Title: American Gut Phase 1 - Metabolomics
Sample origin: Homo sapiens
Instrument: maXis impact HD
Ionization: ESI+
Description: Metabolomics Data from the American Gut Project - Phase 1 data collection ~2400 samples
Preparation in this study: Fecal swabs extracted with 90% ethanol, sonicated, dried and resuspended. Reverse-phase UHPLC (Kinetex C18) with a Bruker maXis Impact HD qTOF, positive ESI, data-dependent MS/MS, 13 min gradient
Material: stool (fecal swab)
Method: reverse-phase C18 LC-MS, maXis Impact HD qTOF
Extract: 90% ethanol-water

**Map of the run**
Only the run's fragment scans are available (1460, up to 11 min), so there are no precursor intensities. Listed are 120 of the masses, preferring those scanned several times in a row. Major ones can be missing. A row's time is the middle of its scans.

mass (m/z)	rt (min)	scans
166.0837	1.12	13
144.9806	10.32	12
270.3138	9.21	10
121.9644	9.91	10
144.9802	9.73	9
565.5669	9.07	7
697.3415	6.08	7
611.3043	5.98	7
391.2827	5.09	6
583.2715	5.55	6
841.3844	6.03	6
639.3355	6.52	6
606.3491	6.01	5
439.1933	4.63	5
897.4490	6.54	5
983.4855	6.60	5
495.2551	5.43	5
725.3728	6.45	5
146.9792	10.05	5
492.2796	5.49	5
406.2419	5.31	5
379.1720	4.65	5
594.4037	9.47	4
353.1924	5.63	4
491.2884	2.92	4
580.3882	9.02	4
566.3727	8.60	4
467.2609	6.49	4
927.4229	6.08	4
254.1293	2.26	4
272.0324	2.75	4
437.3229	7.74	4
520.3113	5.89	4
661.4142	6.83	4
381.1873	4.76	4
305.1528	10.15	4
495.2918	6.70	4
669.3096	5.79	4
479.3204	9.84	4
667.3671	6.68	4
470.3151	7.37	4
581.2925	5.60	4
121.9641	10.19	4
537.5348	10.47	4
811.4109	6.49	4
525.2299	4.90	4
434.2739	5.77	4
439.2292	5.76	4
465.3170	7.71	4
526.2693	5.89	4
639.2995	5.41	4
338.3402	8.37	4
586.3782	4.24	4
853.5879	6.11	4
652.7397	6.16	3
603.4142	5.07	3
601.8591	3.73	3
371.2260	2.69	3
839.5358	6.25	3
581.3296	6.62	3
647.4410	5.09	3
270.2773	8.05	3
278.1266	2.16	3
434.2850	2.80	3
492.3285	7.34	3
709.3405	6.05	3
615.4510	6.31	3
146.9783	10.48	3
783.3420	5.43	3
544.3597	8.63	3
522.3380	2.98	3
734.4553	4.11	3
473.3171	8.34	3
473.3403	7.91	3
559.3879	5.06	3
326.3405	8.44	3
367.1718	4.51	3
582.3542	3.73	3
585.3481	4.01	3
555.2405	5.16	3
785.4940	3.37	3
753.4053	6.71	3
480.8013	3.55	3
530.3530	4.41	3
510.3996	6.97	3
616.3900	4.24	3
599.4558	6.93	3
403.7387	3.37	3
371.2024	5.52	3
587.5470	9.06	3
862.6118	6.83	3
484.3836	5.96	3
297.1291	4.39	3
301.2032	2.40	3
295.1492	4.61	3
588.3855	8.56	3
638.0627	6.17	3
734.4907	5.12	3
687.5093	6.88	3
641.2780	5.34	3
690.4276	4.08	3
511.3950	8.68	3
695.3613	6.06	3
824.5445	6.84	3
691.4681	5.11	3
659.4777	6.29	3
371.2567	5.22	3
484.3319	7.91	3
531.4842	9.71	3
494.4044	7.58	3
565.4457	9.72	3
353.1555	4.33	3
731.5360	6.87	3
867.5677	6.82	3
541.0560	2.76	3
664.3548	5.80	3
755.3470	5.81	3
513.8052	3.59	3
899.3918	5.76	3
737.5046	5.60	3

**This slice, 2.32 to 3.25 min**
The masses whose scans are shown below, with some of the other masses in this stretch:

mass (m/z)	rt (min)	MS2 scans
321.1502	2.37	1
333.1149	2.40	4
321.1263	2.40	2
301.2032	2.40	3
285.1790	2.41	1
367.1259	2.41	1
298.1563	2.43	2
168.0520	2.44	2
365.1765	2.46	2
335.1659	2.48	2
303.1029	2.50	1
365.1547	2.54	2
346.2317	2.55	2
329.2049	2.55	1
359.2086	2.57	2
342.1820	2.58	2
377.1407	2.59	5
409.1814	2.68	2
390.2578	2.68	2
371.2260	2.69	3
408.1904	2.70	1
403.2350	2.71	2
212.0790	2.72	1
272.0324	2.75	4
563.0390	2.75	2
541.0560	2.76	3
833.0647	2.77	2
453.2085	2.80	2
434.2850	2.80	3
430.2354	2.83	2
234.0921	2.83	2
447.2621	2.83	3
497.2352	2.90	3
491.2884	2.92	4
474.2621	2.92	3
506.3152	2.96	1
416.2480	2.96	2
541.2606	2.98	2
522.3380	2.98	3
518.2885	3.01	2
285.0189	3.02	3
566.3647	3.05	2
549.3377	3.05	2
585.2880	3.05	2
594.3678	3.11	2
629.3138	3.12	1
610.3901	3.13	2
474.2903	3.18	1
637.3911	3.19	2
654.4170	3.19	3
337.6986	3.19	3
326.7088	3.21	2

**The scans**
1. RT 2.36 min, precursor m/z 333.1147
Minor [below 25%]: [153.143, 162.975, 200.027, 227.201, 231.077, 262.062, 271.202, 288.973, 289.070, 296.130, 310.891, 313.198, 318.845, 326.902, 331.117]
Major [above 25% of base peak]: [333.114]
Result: Ion formula probably C12H22NaO9+. This scan alone may not settle the call.

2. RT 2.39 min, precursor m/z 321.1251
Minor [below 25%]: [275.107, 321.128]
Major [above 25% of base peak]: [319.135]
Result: Ion formula probably C19H17N2O3+. Possibly formed in the source. Much of the strong signal is not assigned to this ion.

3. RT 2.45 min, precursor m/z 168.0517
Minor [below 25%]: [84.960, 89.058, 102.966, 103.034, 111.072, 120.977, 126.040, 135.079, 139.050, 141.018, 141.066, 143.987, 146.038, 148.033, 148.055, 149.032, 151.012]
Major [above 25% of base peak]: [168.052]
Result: Neutral losses: C2H2O to 126.040. Fragments with one fitting formula: 139.050 C6H7N2O2+. Formula: undetermined. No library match.

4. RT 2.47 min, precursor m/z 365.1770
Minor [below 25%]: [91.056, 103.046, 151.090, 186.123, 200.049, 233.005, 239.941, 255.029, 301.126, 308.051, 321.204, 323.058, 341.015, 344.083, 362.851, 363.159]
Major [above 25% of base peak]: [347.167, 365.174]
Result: Neutral losses: H2O to 347.167. Formula candidates: C21H22FN4O+, score 0.32. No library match.

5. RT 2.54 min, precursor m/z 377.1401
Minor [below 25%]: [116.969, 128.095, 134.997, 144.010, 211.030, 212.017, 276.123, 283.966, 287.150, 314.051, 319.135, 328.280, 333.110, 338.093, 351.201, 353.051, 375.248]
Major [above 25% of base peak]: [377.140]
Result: Ion formula probably C14H26NaO10+. This scan alone may not settle the call.

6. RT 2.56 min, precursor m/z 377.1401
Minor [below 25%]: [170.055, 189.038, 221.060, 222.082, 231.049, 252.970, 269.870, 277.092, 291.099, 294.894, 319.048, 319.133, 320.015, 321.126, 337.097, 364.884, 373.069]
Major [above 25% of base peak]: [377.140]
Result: Ion formula probably C14H26NaO10+. This scan alone may not settle the call.

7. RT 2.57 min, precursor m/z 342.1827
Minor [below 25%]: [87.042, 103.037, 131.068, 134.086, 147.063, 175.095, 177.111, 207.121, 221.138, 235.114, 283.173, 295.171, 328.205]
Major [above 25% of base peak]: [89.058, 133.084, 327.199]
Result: Probably not a sample metabolite as such: magnesium adduct ion, MgC18H28N3S+. Estimated probability 0.64.

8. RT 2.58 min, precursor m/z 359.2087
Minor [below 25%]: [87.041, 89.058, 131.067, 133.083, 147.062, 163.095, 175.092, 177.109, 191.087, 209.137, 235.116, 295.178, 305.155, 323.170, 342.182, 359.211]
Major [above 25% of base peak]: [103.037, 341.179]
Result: Probably not a sample metabolite as such: magnesium adduct ion, MgC17H35O4S+. Estimated probability 0.81.

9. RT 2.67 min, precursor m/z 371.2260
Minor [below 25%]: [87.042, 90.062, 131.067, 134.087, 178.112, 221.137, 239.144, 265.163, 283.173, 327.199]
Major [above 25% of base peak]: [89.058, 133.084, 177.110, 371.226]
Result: Composition C16H35O9+; not identified further. This scan alone may not settle the call. Much of the strong signal is not assigned to this ion.

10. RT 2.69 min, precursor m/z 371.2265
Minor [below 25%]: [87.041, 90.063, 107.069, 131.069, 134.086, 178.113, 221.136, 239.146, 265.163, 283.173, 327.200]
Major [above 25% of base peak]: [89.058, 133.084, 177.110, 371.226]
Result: Composition C16H35O9+; not identified further. This scan alone may not settle the call. Much of the strong signal is not assigned to this ion.

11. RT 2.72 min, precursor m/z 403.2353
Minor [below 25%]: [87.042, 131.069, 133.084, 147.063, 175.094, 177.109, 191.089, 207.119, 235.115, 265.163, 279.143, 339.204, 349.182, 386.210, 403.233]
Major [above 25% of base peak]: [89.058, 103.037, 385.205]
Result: Probably not a sample metabolite as such: magnesium adduct ion, MgC14H36N4O6Na+. Estimated probability 0.73.

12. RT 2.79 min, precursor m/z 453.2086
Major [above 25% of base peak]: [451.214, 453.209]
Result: Ion formula probably C18H38KO10+. This ion alone may not settle the call.

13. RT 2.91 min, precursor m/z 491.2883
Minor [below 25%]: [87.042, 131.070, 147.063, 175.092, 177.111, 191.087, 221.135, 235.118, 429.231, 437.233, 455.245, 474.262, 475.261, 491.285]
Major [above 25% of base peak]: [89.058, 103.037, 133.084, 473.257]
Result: Fragments with one fitting formula: 131.070 C6H11O3+. Formula candidates: C22H43N4O6S+, score 0.30. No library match.

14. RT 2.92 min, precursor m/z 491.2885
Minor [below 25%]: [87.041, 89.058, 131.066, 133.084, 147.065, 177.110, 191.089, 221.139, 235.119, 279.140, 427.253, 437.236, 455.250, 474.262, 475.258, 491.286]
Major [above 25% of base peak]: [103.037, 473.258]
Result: Ion formula probably C28H44O5P+. This spectrum alone may not be enough to confirm it. Much of the strong signal is not assigned to this ion.

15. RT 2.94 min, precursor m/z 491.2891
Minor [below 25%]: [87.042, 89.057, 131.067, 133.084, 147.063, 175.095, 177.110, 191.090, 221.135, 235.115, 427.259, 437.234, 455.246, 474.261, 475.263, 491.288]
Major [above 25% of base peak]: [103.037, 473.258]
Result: Ion formula probably C28H44O5P+. This spectrum alone may not be enough to confirm it. Much of the strong signal is not assigned to this ion.

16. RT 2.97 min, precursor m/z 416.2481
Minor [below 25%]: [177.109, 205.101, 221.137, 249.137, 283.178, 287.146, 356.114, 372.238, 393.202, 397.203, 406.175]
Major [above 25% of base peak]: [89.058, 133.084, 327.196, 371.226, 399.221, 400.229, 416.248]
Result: Ion formula probably C17H38NO10+. This ion alone may not settle the call. Estimated probability 0.80.
Peaks: m/z 205.101 C16H13+; m/z 221.137 C10H21O5+; m/z 371.226 C16H35O9+ loss of CH3NO; m/z 399.221 C17H35O10+ loss of NH3; m/z 416.248 C17H38NO10+ (precursor)

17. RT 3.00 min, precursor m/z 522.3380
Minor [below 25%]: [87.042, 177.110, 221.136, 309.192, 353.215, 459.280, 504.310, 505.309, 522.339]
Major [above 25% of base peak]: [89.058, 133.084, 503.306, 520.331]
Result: Ion formula probably C22H50NO12+. The selected precursor is its M+2 isotope peak. Estimated probability 0.54.

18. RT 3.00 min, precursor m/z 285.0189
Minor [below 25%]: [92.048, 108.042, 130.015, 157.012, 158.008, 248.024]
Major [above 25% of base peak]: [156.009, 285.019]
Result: Tentatively Sulfachloropyridazine, Nc1ccc(S(=O)(=O)Nc2ccc(Cl)nn2)cc1 (C10H9ClN4O2S, [M+H]+). This scan alone may not settle the call. Estimated probability 0.53.
Possible structures for C10H9ClN4O2S [M+H]+ (probability): Sulfachloropyridazine, Nc1ccc(S(=O)(=O)Nc2ccc(Cl)nn2)cc1 53%; Sulfaclozine, Nc1ccc(S(=O)(=O)Nc2cncc(Cl)n2)cc1 32%; sulfachlorpyrazine, Nc1ccc(S(=O)(=O)Nc2cnc(Cl)cn2)cc1 3%; other 12%

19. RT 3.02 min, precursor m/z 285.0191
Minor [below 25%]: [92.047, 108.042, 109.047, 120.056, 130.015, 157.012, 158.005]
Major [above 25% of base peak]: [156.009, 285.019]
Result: Likely Sulfachloropyridazine, Nc1ccc(S(=O)(=O)Nc2ccc(Cl)nn2)cc1 (C10H9ClN4O2S, [M+H]+). Estimated probability 0.90.
Peaks: m/z 108.042 C4H4N4+•; m/z 285.019 C10H10ClN4O2S+ (precursor)
Possible structures for C10H9ClN4O2S [M+H]+ (probability): Sulfachloropyridazine, Nc1ccc(S(=O)(=O)Nc2ccc(Cl)nn2)cc1 90%; Sulfaclozine, Nc1ccc(S(=O)(=O)Nc2cncc(Cl)n2)cc1 4%; other 6%

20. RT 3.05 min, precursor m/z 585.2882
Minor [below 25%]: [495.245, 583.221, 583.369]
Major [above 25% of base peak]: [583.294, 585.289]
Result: Ion formula probably C24H50KO13+. This ion alone may not settle the call.

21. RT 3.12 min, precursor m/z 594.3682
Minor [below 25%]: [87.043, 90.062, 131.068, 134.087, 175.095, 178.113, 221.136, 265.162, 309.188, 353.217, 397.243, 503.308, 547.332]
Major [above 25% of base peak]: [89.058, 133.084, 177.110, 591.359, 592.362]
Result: Ion formula probably C25H56NO14+. This scan alone may not settle the call. Much of the strong signal is not assigned to this ion.

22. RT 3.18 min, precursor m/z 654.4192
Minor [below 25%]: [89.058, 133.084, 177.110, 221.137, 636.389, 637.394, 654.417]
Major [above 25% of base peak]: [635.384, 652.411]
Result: Likely HO-PEG14-OH, OCCOCCOCCOCCOCCOCCOCCOCCOCCOCCOCCOCCOCCOCCO (C28H58O15, [M+NH4]+). The selected precursor is its M+2 isotope peak. Estimated probability 0.71.

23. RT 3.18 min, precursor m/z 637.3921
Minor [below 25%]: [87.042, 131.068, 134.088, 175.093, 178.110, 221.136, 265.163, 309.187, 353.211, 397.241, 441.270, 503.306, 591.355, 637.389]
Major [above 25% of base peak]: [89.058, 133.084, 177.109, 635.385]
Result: Ion formula probably C28H59O15+. The selected precursor is its M+2 isotope peak.

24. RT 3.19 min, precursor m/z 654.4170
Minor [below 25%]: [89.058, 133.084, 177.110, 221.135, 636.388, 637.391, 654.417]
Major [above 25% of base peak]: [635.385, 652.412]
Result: Tentatively HO-PEG14-OH, OCCOCCOCCOCCOCCOCCOCCOCCOCCOCCOCCOCCOCCOCCO (C28H58O15, [M+NH4]+). The selected precursor is its M+2 isotope peak. Estimated probability 0.69.

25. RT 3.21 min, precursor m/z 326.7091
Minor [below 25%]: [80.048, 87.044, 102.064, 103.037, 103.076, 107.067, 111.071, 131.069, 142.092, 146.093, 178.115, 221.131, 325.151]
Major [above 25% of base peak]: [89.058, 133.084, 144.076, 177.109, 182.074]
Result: Fragments with one fitting formula: 103.076 C5H11O2+, 87.044 C4H7O2+. Formula: undetermined. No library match.

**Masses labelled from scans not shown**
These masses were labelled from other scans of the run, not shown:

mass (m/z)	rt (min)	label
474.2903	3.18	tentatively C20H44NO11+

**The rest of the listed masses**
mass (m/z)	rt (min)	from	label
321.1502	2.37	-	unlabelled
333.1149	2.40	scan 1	tentatively C12H22NaO9+
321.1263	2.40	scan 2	tentatively C19H17N2O3+ (the spectrum may be mixed)
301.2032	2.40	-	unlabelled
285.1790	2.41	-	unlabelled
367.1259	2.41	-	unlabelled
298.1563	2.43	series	likely an ethoxylated polymer, in a series with steps of C2H4O
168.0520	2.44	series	likely an ethoxylated polymer, in a series with steps of C2H4O
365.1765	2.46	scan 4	unlabelled
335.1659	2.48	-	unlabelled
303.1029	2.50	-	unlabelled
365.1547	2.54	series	likely an ethoxylated polymer, in a series with steps of C2H4O
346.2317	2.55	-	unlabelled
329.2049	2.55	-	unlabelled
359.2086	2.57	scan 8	probably a magnesium adduct ion
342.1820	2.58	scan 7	probably a magnesium adduct ion, in a PEG-type series, so probably a contaminant
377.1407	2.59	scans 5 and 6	tentatively C14H26NaO10+
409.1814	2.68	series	likely an ethoxylated polymer, in a series with steps of C2H4O
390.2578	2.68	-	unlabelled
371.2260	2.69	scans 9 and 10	probably C16H35O9+ (the spectrum may be mixed)
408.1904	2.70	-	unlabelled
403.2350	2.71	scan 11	probably a magnesium adduct ion
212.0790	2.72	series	likely an ethoxylated polymer, in a series with steps of C2H4O
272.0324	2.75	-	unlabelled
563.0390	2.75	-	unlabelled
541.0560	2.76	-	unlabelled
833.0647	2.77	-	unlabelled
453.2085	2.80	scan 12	tentatively C18H38KO10+, in a PEG-type series, so probably a contaminant
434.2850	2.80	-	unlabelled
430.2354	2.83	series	likely an ethoxylated polymer, in a series with steps of C2H4O
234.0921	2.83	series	likely an ethoxylated polymer, in a series with steps of C2H4O
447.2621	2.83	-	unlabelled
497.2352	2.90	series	likely an ethoxylated polymer, in a series with steps of C2H4O
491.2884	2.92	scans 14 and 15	tentatively C28H44O5P+ (the spectrum may be mixed)
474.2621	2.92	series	likely an ethoxylated polymer, in a series with steps of C2H4O
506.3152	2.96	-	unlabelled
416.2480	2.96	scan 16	tentatively C17H38NO10+
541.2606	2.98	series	likely an ethoxylated polymer, in a series with steps of C2H4O
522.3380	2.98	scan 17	perhaps an isotope peak of C22H50NO12+, in a PEG-type series, so probably a contaminant
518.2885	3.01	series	likely an ethoxylated polymer, in a series with steps of C2H4O
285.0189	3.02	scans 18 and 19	likely Sulfachloropyridazine, C10H9ClN4O2S [M+H]+, often an added standard
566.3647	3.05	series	likely an ethoxylated polymer, in a series with steps of C2H4O
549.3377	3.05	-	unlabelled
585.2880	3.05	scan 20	tentatively C24H50KO13+, in a PEG-type series, so probably a contaminant
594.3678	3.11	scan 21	tentatively C25H56NO14+ (the spectrum may be mixed)
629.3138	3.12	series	likely an ethoxylated polymer, in a series with steps of C2H4O
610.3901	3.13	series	likely an ethoxylated polymer, in a series with steps of C2H4O
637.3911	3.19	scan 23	perhaps an isotope peak of C28H59O15+
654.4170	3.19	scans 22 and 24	perhaps an isotope peak of C28H62NO15+, in a PEG-type series, so probably a contaminant
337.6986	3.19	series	likely an ethoxylated polymer, in a series with steps of C2H4O
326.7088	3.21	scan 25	unlabelled